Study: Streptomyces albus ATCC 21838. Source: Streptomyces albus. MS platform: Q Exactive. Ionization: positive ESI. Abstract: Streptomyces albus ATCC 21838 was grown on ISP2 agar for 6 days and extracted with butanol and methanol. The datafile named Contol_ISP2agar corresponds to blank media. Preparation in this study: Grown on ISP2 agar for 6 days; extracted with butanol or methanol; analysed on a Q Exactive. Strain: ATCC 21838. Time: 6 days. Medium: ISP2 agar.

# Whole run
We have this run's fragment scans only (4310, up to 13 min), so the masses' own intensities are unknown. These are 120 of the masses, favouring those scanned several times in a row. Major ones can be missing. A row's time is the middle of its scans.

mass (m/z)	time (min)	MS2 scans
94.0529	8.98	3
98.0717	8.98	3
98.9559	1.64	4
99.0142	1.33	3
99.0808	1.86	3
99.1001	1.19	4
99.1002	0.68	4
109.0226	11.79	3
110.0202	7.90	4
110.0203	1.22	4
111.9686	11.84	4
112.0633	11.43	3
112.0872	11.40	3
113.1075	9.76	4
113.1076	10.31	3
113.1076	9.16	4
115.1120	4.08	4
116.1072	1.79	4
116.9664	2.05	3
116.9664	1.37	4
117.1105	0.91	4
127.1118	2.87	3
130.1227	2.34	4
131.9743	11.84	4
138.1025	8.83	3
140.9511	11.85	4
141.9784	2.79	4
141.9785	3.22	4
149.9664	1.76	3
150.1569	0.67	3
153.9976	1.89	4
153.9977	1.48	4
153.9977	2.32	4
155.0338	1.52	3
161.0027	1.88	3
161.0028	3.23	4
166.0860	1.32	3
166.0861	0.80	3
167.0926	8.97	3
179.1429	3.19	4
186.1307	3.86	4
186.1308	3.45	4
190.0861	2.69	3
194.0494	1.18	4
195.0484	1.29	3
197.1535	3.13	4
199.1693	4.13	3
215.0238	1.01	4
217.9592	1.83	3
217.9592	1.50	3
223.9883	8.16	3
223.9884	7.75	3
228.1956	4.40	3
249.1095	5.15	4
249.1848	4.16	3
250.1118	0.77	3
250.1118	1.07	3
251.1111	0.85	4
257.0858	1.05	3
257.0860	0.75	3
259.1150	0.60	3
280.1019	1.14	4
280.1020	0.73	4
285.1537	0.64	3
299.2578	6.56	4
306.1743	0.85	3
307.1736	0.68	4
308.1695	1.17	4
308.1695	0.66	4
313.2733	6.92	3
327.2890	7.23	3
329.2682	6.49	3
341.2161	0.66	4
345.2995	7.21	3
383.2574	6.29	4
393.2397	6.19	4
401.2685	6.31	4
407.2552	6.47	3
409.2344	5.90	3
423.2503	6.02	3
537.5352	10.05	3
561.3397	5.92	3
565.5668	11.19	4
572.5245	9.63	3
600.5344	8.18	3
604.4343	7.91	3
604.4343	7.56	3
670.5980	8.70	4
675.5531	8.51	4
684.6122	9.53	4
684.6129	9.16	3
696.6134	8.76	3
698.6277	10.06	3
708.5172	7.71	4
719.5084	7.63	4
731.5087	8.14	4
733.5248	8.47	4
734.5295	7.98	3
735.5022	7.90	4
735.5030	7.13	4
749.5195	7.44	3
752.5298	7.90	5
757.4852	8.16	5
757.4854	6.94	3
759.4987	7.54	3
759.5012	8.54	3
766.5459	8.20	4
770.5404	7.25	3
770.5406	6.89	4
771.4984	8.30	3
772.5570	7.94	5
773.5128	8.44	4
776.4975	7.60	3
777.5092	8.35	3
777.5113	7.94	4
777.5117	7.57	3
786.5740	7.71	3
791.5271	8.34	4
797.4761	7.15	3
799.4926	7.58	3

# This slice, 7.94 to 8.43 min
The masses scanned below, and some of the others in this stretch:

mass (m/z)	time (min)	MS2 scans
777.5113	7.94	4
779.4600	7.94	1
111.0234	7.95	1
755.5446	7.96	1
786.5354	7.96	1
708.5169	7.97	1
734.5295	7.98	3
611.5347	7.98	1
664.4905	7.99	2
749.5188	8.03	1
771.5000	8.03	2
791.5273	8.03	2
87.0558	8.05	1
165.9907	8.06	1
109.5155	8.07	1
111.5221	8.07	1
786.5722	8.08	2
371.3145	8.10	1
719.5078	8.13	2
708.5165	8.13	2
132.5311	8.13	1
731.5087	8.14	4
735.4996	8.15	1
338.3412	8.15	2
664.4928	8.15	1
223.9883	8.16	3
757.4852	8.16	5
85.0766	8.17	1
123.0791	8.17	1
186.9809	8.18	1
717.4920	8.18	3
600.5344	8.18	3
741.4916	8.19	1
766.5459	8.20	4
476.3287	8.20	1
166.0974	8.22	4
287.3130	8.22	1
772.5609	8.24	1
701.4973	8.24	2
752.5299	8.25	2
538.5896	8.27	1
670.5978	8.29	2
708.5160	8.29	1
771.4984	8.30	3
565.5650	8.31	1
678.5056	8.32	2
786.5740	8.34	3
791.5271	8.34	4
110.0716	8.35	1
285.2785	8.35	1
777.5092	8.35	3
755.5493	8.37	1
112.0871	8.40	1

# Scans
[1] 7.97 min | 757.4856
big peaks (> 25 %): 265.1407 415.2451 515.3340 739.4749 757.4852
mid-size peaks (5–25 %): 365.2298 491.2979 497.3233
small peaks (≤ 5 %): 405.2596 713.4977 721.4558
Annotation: Ion C42H70NaO10+, likely [M+Na]+ of C42H70O10; structure open. Class: Prenol lipids.
Assigned peaks: 265.1407: C13H22NaO4+ | 365.2298: C19H34NaO5+ | 415.2451: C23H36NaO5+ | 491.2979: C26H44NaO7+ | 497.3233: C29H46NaO5+ | 515.3340: C29H48NaO6+ | 739.4749: C42H68NaO9+ (loss of H2O) | 757.4852: C42H70NaO10+ (precursor)
Structure candidates for C42H70O10 [M+Na]+, most likely first: 17-Epi-deoxy(O-8)-salinomycin, CCC(C(=O)O)C1CCC(C)C(C(C)C(O)C(C)C(=O)C(CC)C2OC3(C=CCC4(CCC(C)(C5CCC(O)(CC)C(C)O5)O4)O3)C(C)CC2C)O1 0.48 | CCC1CCC(C2(C)CCC3(O2)OC2(CCC3=O)OC(C(CC)C(=O)C(C)C(O)C(C)C3OC(C(CC)C(=O)O)CCC3C)C(C)CC2C)OC1C 0.22 | CCC(CC(C)C(O)C(C)C1OC(C(CC)C(=O)O)CCC1C)C1OC2(C=CC(=O)C3(CCC(C)(C4CCC(O)(CC)C(C)O4)O3)O2)C(C)CC1C 0.05 | not listed 0.25

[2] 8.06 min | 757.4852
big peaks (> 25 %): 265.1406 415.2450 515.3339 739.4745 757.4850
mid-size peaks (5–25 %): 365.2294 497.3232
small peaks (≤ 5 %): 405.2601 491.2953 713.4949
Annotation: Ion C42H70NaO10+, likely [M+Na]+ of C42H70O10; structure open. Class: Prenol lipids.
Assigned peaks: 265.1406: C13H22NaO4+ | 365.2294: C19H34NaO5+ | 415.2450: C23H36NaO5+ | 497.3232: C29H46NaO5+ | 515.3339: C29H48NaO6+ | 739.4745: C42H68NaO9+ (loss of H2O) | 757.4850: C42H70NaO10+ (precursor)
Structure candidates for C42H70O10 [M+Na]+, most likely first: 17-Epi-deoxy(O-8)-salinomycin, CCC(C(=O)O)C1CCC(C)C(C(C)C(O)C(C)C(=O)C(CC)C2OC3(C=CCC4(CCC(C)(C5CCC(O)(CC)C(C)O5)O4)O3)C(C)CC2C)O1 0.48 | CCC1CCC(C2(C)CCC3(O2)OC2(CCC3=O)OC(C(CC)C(=O)C(C)C(O)C(C)C3OC(C(CC)C(=O)O)CCC3C)C(C)CC2C)OC1C 0.22 | CCC(CC(C)C(O)C(C)C1OC(C(CC)C(=O)O)CCC1C)C1OC2(C=CC(=O)C3(CCC(C)(C4CCC(O)(CC)C(C)O4)O3)O2)C(C)CC1C 0.05 | not listed 0.25

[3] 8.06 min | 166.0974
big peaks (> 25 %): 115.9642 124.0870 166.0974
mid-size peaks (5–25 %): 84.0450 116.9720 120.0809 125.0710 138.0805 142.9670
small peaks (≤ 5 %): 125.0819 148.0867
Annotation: Ion C8H12N3O+, likely [M+H]+ of C8H11N3O; structure open. Class: Organonitrogen compounds.
Assigned peaks: 84.0450: C4H6NO+ (loss of C4H6N2) | 124.0870: C6H10N3+ (loss of C2H2O) | 125.0710: C6H9N2O+ (loss of C2H3N) | 166.0974: C8H12N3O+ (precursor)
Structure candidates for C8H11N3O [M+H]+, most likely first: N-(4,6-dimethylpyrimidin-2-yl)acetamide, CC(=O)Nc1nc(C)cc(C)n1 0.05 | N-(2,5-dimethylpyrimidin-4-yl)acetamide, CC(=O)Nc1nc(C)ncc1C (in silico) 0.05 | not listed 0.90

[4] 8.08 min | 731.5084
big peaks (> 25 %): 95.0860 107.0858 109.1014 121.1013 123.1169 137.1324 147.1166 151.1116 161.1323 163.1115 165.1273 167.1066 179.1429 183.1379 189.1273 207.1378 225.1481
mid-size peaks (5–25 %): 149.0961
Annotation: Best ion formula, uncertain: C43H71O9+.
Assigned peaks: 95.0860: C7H11+ | 107.0858: C8H11+ | 109.1014: C8H13+ | 121.1013: C9H13+ | 123.1169: C9H15+ | 137.1324: C10H17+ | 147.1166: C11H15+ | 149.0961: C10H13O+ | 151.1116: C10H15O+ | 161.1323: C12H17+ | 163.1115: C11H15O+ | 165.1273: C11H17O+ | 167.1066: C10H15O2+ | 179.1429: C12H19O+ | 183.1379: C11H19O2+ | 189.1273: C13H17O+ | 207.1378: C13H19O2+ | 225.1481: C13H21O3+
Structure candidates for C43H72O10 [M+H-H2O]+, most likely first: CCC(C(=O)O)C1OC(C(C)C(O)C(C)C(=O)C(CC)C2OC3(C=CCC4(CCC(C)(C5CCC(O)(CC)C(C)O5)O4)O3)C(C)CC2C)C(C)CC1C 0.24 | CCC(C(=O)O)C1CCC(C)C(C(C)C(O)C(C)C(=O)C(CC)C2OC3(C=CC(O)C4(CCC(C)(C5CCC(C)(CC)C(C)O5)O4)O3)C(C)CC2C)O1 0.05 | not listed 0.71

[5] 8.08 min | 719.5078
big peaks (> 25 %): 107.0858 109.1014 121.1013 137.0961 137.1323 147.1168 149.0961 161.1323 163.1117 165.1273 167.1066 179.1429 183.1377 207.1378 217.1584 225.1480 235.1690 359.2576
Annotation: The ion is C42H71O9+. Class: Prenol lipids.
Assigned peaks: 107.0858: C8H11+ | 109.1014: C8H13+ | 121.1013: C9H13+ | 137.0961: C9H13O+ | 137.1323: C10H17+ | 147.1168: C11H15+ | 149.0961: C10H13O+ | 161.1323: C12H17+ | 163.1117: C11H15O+ | 165.1273: C11H17O+ | 167.1066: C10H15O2+ | 179.1429: C12H19O+ | 183.1377: C11H19O2+ | 207.1378: C13H19O2+ | 217.1584: C15H21O+ | 235.1690: C15H23O2+ | 359.2576: C23H35O3+

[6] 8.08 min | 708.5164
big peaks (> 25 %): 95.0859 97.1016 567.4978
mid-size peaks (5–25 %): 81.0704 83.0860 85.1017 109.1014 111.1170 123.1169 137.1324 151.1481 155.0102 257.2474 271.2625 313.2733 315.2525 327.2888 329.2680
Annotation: The ion is C37H75NO9P+. Class: Glycerophospholipids.
Assigned peaks: 81.0704: C6H9+ | 83.0860: C6H11+ | 85.1017: C6H13+ | 95.0859: C7H11+ | 97.1016: C7H13+ | 109.1014: C8H13+ | 111.1170: C8H15+ | 123.1169: C9H15+ | 137.1324: C10H17+ | 151.1481: C11H19+ | 155.0102: C3H8O5P+ | 257.2474: C16H33O2+ | 313.2733: C19H37O3+ | 315.2525: C18H35O4+ | 327.2888: C20H39O3+ | 329.2680: C19H37O4+ | 567.4978: C35H67O5+

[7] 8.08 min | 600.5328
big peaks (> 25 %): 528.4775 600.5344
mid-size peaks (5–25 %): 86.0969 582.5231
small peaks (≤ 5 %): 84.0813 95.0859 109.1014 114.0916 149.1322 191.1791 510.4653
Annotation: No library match. Candidate ion formulas, none certain: C39H70NO3+ 0.89. The first would be C39H69NO3 as [M+H]+. If C39H70NO3+: assigned ions: 582.5231 C39H68NO2+, 528.4775 C35H62NO2+, 191.1791 C14H23+, 95.0859 C7H11+, 86.0969 C5H12N+. Neutral losses: H2O to 582.5231.

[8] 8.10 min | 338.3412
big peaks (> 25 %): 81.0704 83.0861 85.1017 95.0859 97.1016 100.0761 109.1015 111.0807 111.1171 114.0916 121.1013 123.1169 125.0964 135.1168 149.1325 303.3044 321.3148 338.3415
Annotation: Ion C22H44NO+, likely [M+H]+ of C22H43NO; structure open. Class: Fatty Acyls.
Assigned peaks: 81.0704: C6H9+ | 83.0861: C6H11+ | 85.1017: C6H13+ | 95.0859: C7H11+ | 97.1016: C7H13+ | 100.0761: C5H10NO+ | 109.1015: C8H13+ | 111.0807: C7H11O+ | 111.1171: C8H15+ | 114.0916: C6H12NO+ | 121.1013: C9H13+ | 123.1169: C9H15+ | 125.0964: C8H13O+ | 135.1168: C10H15+ | 149.1325: C11H17+ | 303.3044: C22H39+ (loss of H2O + NH3) | 321.3148: C22H41O+ (loss of NH3) | 338.3415: C22H44NO+ (precursor)

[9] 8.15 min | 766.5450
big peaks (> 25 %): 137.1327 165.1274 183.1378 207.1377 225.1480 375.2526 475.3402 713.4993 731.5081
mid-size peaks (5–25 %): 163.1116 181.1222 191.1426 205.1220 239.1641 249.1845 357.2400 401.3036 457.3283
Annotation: [M+NH4]+ of C43H72O10; a weak lead is CCC(C(=O)O)C1OC(C(C)C(O)C(C)C(=O)C(CC)C2OC3(C=CCC4(CCC(C)(C5CCC(O)(CC)C(C)O5)O4)O3)C(C)CC2C)C(C)CC1C or something close to it. Class: Prenol lipids.
Assigned peaks: 137.1327: C10H17+ | 163.1116: C11H15O+ | 165.1274: C11H17O+ | 181.1222: C11H17O2+ | 183.1378: C11H19O2+ | 191.1426: C13H19O+ | 205.1220: C13H17O2+ | 207.1377: C13H19O2+ | 239.1641: C14H23O3+ | 249.1845: C16H25O2+ | 375.2526: C23H35O4+ | 713.4993: C43H69O8+ (loss of 2 H2O + NH3) | 731.5081: C43H71O9+ (loss of H2O + NH3)
Structure candidates for C43H72O10 [M+NH4]+, most likely first: CCC(C(=O)O)C1OC(C(C)C(O)C(C)C(=O)C(CC)C2OC3(C=CCC4(CCC(C)(C5CCC(O)(CC)C(C)O5)O4)O3)C(C)CC2C)C(C)CC1C 0.11 | CCC(C(C)=O)C1CCC(C)C(C(C)C(O)C(C)C(=O)C(CC)C2OC3(CCC(=O)C4(CCC(C)(C5CCC(O)(CC)C(C)O5)O4)O3)C(C)CC2C)O1 0.05 | not listed 0.84

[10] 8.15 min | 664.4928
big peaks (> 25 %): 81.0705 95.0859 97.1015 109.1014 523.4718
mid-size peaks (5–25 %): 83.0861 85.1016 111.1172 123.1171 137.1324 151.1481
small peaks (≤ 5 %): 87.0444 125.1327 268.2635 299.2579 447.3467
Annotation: [M+H]+ of PE 30:0, C35H70NO8P (rule-based lipid annotation).
Assigned peaks: 81.0705: C6H9+ | 83.0861: C6H11+ | 85.1016: C6H13+ | 95.0859: C7H11+ | 97.1015: C7H13+ | 109.1014: C8H13+ | 111.1172: C8H15+ | 123.1171: C9H15+ | 125.1327: C9H17+ | 137.1324: C10H17+ | 151.1481: C11H19+ | 268.2635: C17H34NO+ | 523.4718: C33H63O4+

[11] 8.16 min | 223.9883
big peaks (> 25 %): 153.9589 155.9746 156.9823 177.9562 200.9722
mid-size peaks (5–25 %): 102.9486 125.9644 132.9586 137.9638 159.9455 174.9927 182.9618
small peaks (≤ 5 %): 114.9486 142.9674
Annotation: Reads as inorganic or metal-containing ion.

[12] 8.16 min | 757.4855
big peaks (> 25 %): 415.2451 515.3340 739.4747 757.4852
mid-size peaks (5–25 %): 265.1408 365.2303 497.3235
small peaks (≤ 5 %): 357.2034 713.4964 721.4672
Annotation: Ion C42H70NaO10+, likely [M+Na]+ of C42H70O10; structure open. Class: Prenol lipids.
Assigned peaks: 265.1408: C13H22NaO4+ | 365.2303: C19H34NaO5+ | 415.2451: C23H36NaO5+ | 497.3235: C29H46NaO5+ | 515.3340: C29H48NaO6+ | 739.4747: C42H68NaO9+ (loss of H2O) | 757.4852: C42H70NaO10+ (precursor)
Structure candidates for C42H70O10 [M+Na]+, most likely first: 17-Epi-deoxy(O-8)-salinomycin, CCC(C(=O)O)C1CCC(C)C(C(C)C(O)C(C)C(=O)C(CC)C2OC3(C=CCC4(CCC(C)(C5CCC(O)(CC)C(C)O5)O4)O3)C(C)CC2C)O1 0.48 | CCC1CCC(C2(C)CCC3(O2)OC2(CCC3=O)OC(C(CC)C(=O)C(C)C(O)C(C)C3OC(C(CC)C(=O)O)CCC3C)C(C)CC2C)OC1C 0.22 | CCC(CC(C)C(O)C(C)C1OC(C(CC)C(=O)O)CCC1C)C1OC2(C=CC(=O)C3(CCC(C)(C4CCC(O)(CC)C(C)O4)O3)O2)C(C)CC1C 0.05 | not listed 0.25

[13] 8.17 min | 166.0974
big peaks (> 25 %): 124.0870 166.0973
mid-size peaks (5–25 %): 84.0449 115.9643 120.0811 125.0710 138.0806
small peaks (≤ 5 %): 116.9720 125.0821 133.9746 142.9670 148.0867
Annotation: Ion C8H12N3O+, likely [M+H]+ of C8H11N3O; structure open. Class: Organonitrogen compounds.
Assigned peaks: 84.0449: C4H6NO+ (loss of C4H6N2) | 124.0870: C6H10N3+ (loss of C2H2O) | 125.0710: C6H9N2O+ (loss of C2H3N) | 166.0973: C8H12N3O+ (precursor)
Structure candidates for C8H11N3O [M+H]+, most likely first: N-(4,6-dimethylpyrimidin-2-yl)acetamide, CC(=O)Nc1nc(C)cc(C)n1 0.05 | N-(2,5-dimethylpyrimidin-4-yl)acetamide, CC(=O)Nc1nc(C)ncc1C (in silico) 0.05 | not listed 0.90

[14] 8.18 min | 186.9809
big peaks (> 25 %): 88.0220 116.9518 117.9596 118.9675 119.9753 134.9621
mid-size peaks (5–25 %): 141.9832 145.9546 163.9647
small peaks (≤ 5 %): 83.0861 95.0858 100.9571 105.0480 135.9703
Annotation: Reads as inorganic or metal-containing ion.

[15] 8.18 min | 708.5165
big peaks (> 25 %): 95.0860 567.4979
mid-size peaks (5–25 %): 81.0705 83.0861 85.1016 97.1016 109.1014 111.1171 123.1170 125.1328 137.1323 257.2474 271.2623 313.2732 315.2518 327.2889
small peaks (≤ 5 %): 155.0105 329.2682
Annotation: The ion is C37H75NO9P+. Class: Glycerophospholipids.
Assigned peaks: 81.0705: C6H9+ | 83.0861: C6H11+ | 85.1016: C6H13+ | 95.0860: C7H11+ | 97.1016: C7H13+ | 109.1014: C8H13+ | 111.1171: C8H15+ | 123.1170: C9H15+ | 125.1328: C9H17+ | 137.1323: C10H17+ | 155.0105: C3H8O5P+ | 257.2474: C16H33O2+ | 313.2732: C19H37O3+ | 327.2889: C20H39O3+ | 329.2682: C19H37O4+ | 567.4979: C35H67O5+

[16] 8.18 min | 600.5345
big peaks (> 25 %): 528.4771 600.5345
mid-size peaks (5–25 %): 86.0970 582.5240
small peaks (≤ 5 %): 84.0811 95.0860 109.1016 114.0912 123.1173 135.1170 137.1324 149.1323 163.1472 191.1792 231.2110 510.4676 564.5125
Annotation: Best formula C39H69NO3 as [M+H]+; not identified further.
Assigned peaks: 84.0811: C5H10N+ | 86.0970: C5H12N+ | 95.0860: C7H11+ | 510.4676: C35H60NO+ (loss of C4H10O2) | 528.4771: C35H62NO2+ (loss of C4H8O) | 582.5240: C39H68NO2+ (loss of H2O) | 600.5345: C39H70NO3+ (precursor)

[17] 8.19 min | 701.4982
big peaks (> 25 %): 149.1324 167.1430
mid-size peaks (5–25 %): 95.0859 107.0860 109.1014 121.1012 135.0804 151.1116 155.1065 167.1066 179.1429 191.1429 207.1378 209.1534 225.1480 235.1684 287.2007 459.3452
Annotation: The ion is C42H69O8+. Another ion of the same compound would help confirm this.
Assigned peaks: 95.0859: C7H11+ | 107.0860: C8H11+ | 109.1014: C8H13+ | 121.1012: C9H13+ | 135.0804: C9H11O+ | 149.1324: C11H17+ | 151.1116: C10H15O+ | 155.1065: C9H15O2+ | 167.1066: C10H15O2+ | 167.1430: C11H19O+ | 179.1429: C12H19O+ | 191.1429: C13H19O+ | 207.1378: C13H19O2+ | 209.1534: C13H21O2+ | 225.1480: C13H21O3+ | 287.2007: C19H27O2+

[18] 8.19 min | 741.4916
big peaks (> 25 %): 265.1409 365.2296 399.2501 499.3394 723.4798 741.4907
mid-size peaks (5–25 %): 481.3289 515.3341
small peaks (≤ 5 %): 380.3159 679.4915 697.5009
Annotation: Ion C42H70NaO9+, likely [M+Na]+ of C42H70O9; structure open. Class: Prenol lipids.
Assigned peaks: 265.1409: C13H22NaO4+ | 365.2296: C19H34NaO5+ | 399.2501: C23H36NaO4+ | 481.3289: C29H46NaO4+ | 499.3394: C29H48NaO5+ | 515.3341: C29H48NaO6+ | 679.4915: C41H68NaO6+ (loss of CH2O3) | 697.5009: C41H70NaO7+ (loss of CO2) | 723.4798: C42H68NaO8+ (loss of H2O) | 741.4907: C42H70NaO9+ (precursor)
Structure candidates for C42H70O9 [M+Na]+, most likely first: CCC1CCC(C2(C)CCC3(CC=CC4(OC(C(CC)C(=O)C(C)C(O)C(C)C5OC(C(CC)C(=O)O)CCC5C)C(C)CC4C)O3)O2)OC1C (in silico) 0.08 | CCC(C(=O)O)C1CCC(C)C(C(C)CC(C)C(=O)C(CC)C2OC3(C=CCC4(CCC(C)(C5CCC(O)(CC)C(C)O5)O4)O3)C(C)CC2C)O1 (in silico) 0.03 | not listed 0.89

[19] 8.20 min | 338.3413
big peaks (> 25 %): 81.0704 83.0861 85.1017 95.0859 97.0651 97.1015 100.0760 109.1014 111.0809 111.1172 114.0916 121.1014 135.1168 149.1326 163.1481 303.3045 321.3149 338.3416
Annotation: [M+H]+ of FA 22:1 amide, C22H43NO; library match, given at the level the spectrum supports. (fatty acid amide).
Assigned peaks: 81.0704: C6H9+ | 83.0861: C6H11+ | 85.1017: C6H13+ | 95.0859: C7H11+ | 97.0651: C6H9O+ | 97.1015: C7H13+ | 100.0760: C5H10NO+ | 109.1014: C8H13+ | 111.0809: C7H11O+ | 111.1172: C8H15+ | 114.0916: C6H12NO+ | 121.1014: C9H13+ | 135.1168: C10H15+ | 149.1326: C11H17+ | 163.1481: C12H19+ | 303.3045: C22H39+ (loss of H2O + NH3) | 321.3149: C22H41O+ (loss of NH3) | 338.3416: C22H44NO+ (precursor)

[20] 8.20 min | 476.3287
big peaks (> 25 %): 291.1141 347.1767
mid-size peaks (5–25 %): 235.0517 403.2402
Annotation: Best ion formula, uncertain: C28H47NO3P+. Class: Benzene and substituted derivatives.
Assigned peaks: 235.0517: C12H12O3P+ | 291.1141: C16H20O3P+ | 347.1767: C20H28O3P+ | 403.2402: C24H36O3P+ (loss of C4H11N)
Structure candidates for C28H43O3P [M+NH4]+, most likely first: bis(2,4-ditert-butylphenyl) hydrogen phosphite, CC(C)(C)c1ccc(OP(O)Oc2ccc(C(C)(C)C)cc2C(C)(C)C)c(C(C)(C)C)c1 0.44 | not listed 0.56

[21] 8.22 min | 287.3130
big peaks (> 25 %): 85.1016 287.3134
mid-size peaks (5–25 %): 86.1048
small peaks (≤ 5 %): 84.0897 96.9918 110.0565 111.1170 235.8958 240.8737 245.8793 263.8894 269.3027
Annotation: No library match. No confident formula. Neutral losses: H2O to 269.3027. Fragments with one fitting formula: 85.1016 C6H13+.

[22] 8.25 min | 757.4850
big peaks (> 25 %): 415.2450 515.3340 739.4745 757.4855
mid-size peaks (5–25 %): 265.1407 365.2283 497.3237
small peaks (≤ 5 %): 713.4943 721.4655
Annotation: Ion C42H70NaO10+, likely [M+Na]+ of C42H70O10; structure open. Class: Prenol lipids.
Assigned peaks: 265.1407: C13H22NaO4+ | 365.2283: C28H29+ | 415.2450: C23H36NaO5+ | 497.3237: C29H46NaO5+ | 515.3340: C29H48NaO6+ | 739.4745: C42H68NaO9+ (loss of H2O) | 757.4855: C42H70NaO10+ (precursor)
Structure candidates for C42H70O10 [M+Na]+, most likely first: 17-Epi-deoxy(O-8)-salinomycin, CCC(C(=O)O)C1CCC(C)C(C(C)C(O)C(C)C(=O)C(CC)C2OC3(C=CCC4(CCC(C)(C5CCC(O)(CC)C(C)O5)O4)O3)C(C)CC2C)O1 0.48 | CCC1CCC(C2(C)CCC3(O2)OC2(CCC3=O)OC(C(CC)C(=O)C(C)C(O)C(C)C3OC(C(CC)C(=O)O)CCC3C)C(C)CC2C)OC1C 0.22 | CCC(CC(C)C(O)C(C)C1OC(C(CC)C(=O)O)CCC1C)C1OC2(C=CC(=O)C3(CCC(C)(C4CCC(O)(CC)C(C)O4)O3)O2)C(C)CC1C 0.05 | not listed 0.25

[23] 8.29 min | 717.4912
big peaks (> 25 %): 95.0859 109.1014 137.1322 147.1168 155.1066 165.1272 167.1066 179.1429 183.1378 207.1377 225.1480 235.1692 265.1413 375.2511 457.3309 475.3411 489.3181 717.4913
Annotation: [M+H-H2O]+ of C42H70O10; a weak lead is 17-Epi-deoxy(O-8)-salinomycin, CCC(C(=O)O)C1CCC(C)C(C(C)C(O)C(C)C(=O)C(CC)C2OC3(C=CCC4(CCC(C)(C5CCC(O)(CC)C(C)O5)O4)O3)C(C)CC2C)O1 or something close to it. Class: Prenol lipids.
Assigned peaks: 95.0859: C7H11+ | 109.1014: C8H13+ | 137.1322: C10H17+ | 147.1168: C11H15+ | 155.1066: C9H15O2+ | 165.1272: C11H17O+ | 167.1066: C10H15O2+ | 179.1429: C12H19O+ | 183.1378: C11H19O2+ | 207.1377: C13H19O2+ | 225.1480: C13H21O3+ | 235.1692: C15H23O2+ | 457.3309: C29H45O4+ | 475.3411: C29H47O5+ | 717.4913: C42H69O9+ (precursor)
Structure candidates, most likely first: 17-Epi-deoxy(O-8)-salinomycin, CCC(C(=O)O)C1CCC(C)C(C(C)C(O)C(C)C(=O)C(CC)C2OC3(C=CCC4(CCC(C)(C5CCC(O)(CC)C(C)O5)O4)O3)C(C)CC2C)O1 as [M+H-H2O]+ 0.35 | CCC(C(=O)O)C1CCC(C)C(C(C)C(O)C(C)C(=O)C(CC)C2OC3(CCC(O)C4(CCC(C)(C5CCC(O)(CC)C(C)O5)O4)O3)C(C)CC2C)O1 as [M+H-2H2O]+ 0.12 | CCC(CC(C)C(O)C(C)C1OC(C(CC)C(=O)O)CCC1C)C1OC2(C=CC(=O)C3(CCC(C)(C4CCC(O)(CC)C(C)O4)O3)O2)C(C)CC1C as [M+H-H2O]+ 0.05 | CCC1CCC(C2(C)CCC3(O2)OC2(CCC3=O)OC(C(CC)C(=O)C(C)C(O)C(C)C3OC(C(CC)C(=O)O)CCC3C)C(C)CC2C)OC1C as [M+H-H2O]+ 0.04 | not listed 0.44

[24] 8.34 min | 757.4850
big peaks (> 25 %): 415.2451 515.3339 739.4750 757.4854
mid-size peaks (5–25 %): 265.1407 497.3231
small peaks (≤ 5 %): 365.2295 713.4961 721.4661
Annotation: Ion C42H70NaO10+, likely [M+Na]+ of C42H70O10; structure open. Class: Prenol lipids.
Assigned peaks: 265.1407: C13H22NaO4+ | 365.2295: C19H34NaO5+ | 415.2451: C23H36NaO5+ | 497.3231: C29H46NaO5+ | 515.3339: C29H48NaO6+ | 713.4961: C41H70NaO8+ (loss of CO2) | 739.4750: C42H68NaO9+ (loss of H2O) | 757.4854: C42H70NaO10+ (precursor)
Structure candidates for C42H70O10 [M+Na]+, most likely first: 17-Epi-deoxy(O-8)-salinomycin, CCC(C(=O)O)C1CCC(C)C(C(C)C(O)C(C)C(=O)C(CC)C2OC3(C=CCC4(CCC(C)(C5CCC(O)(CC)C(C)O5)O4)O3)C(C)CC2C)O1 0.48 | CCC1CCC(C2(C)CCC3(O2)OC2(CCC3=O)OC(C(CC)C(=O)C(C)C(O)C(C)C3OC(C(CC)C(=O)O)CCC3C)C(C)CC2C)OC1C 0.22 | CCC(CC(C)C(O)C(C)C1OC(C(CC)C(=O)O)CCC1C)C1OC2(C=CC(=O)C3(CCC(C)(C4CCC(O)(CC)C(C)O4)O3)O2)C(C)CC1C 0.05 | not listed 0.25

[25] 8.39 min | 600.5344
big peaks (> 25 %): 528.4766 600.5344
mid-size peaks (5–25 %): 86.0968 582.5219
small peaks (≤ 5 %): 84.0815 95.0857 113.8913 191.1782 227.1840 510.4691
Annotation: Formula C39H69NO3 ([M+H]+), rings plus double bonds: 6. No structure assigned.
Assigned peaks: 84.0815: C5H10N+ | 86.0968: C5H12N+ | 510.4691: C35H60NO+ (loss of C4H10O2) | 528.4766: C35H62NO2+ (loss of C4H8O) | 600.5344: C39H70NO3+ (precursor)

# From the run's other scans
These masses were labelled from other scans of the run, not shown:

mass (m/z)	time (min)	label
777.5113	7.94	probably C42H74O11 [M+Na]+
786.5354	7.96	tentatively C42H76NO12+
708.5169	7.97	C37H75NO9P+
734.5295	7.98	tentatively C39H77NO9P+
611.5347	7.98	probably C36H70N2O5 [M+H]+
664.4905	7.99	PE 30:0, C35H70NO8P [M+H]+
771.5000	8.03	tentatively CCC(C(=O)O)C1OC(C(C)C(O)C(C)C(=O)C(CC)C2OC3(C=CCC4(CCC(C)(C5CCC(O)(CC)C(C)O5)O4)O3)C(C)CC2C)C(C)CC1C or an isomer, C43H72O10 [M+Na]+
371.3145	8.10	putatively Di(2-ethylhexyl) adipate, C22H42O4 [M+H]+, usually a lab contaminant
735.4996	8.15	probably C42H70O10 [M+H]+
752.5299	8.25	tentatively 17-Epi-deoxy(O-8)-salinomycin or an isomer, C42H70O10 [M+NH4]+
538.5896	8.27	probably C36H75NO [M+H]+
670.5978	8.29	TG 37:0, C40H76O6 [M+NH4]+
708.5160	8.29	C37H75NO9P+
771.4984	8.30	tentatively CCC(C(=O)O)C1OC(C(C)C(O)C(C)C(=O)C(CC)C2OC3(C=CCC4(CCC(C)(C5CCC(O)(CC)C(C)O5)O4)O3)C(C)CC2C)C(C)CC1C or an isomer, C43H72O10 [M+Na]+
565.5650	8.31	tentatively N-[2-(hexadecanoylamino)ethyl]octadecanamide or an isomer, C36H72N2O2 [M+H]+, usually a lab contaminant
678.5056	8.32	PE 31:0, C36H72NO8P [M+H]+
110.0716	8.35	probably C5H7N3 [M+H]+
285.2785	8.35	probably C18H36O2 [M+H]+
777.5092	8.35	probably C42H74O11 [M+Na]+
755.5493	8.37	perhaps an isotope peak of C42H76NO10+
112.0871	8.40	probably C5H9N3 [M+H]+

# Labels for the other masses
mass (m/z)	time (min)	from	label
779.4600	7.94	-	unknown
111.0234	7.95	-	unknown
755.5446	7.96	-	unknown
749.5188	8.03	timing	probably [M+H]+ of the molecule that gives 771.5000 (C43H72O10)
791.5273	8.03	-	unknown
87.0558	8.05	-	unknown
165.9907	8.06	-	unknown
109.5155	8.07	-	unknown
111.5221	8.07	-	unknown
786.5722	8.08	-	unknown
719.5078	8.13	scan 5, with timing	probably [M+H]+ of the molecule that gives 741.4916 (C42H70O9)
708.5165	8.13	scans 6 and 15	C37H75NO9P+
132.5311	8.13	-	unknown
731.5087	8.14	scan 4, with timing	probably [M+H-H2O]+ of the molecule that gives 766.5459 (C43H72O10)
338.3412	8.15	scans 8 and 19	putatively FA 22:1 amide, C22H43NO [M+H]+, usually a lab contaminant
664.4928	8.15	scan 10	PE 30:0, C35H70NO8P [M+H]+
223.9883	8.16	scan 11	probably an inorganic or metal-containing ion
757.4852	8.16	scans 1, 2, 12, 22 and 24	probably C42H70O10 [M+Na]+
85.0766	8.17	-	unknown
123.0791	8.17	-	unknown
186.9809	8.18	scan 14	probably an inorganic or metal-containing ion
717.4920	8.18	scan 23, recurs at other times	tentatively 17-Epi-deoxy(O-8)-salinomycin or an isomer, C42H70O10 [M+H-H2O]+ (perhaps background, or a peak's tail)
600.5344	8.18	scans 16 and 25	probably C39H69NO3 [M+H]+
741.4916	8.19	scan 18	probably C42H70O9 [M+Na]+
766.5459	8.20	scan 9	tentatively CCC(C(=O)O)C1OC(C(C)C(O)C(C)C(=O)C(CC)C2OC3(C=CCC4(CCC(C)(C5CCC(O)(CC)C(C)O5)O4)O3)C(C)CC2C)C(C)CC1C or an isomer, C43H72O10 [M+NH4]+
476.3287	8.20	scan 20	tentatively C28H47NO3P+
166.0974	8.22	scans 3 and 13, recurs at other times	probably C8H11N3O [M+H]+ (perhaps background, or a peak's tail)
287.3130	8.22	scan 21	unknown
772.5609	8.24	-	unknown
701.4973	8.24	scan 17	probably C42H69O8+
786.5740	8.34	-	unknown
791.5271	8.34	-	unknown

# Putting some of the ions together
- At 8.03 min, 2 masses probably come from one molecule, tentatively CCC(C(=O)O)C1OC(C(C)C(O)C(C)C(=O)C(CC)C2OC3(C=CCC4(CCC(C)(C5CCC(O)(CC)C(C)O5)O4)O3)C(C)CC2C)C(C)CC1C or an isomer (C43H72O10): 771.5000 [M+Na]+ and 749.5188 [M+H]+.
- At 8.19 min, 2 masses probably come from one molecule, C42H70O9: 741.4916 [M+Na]+ and 719.5078 [M+H]+.
- At 8.20 min, 2 masses probably come from one molecule, tentatively CCC(C(=O)O)C1OC(C(C)C(O)C(C)C(=O)C(CC)C2OC3(C=CCC4(CCC(C)(C5CCC(O)(CC)C(C)O5)O4)O3)C(C)CC2C)C(C)CC1C or an isomer (C43H72O10): 766.5459 [M+NH4]+ and 731.5087 [M+H-H2O]+.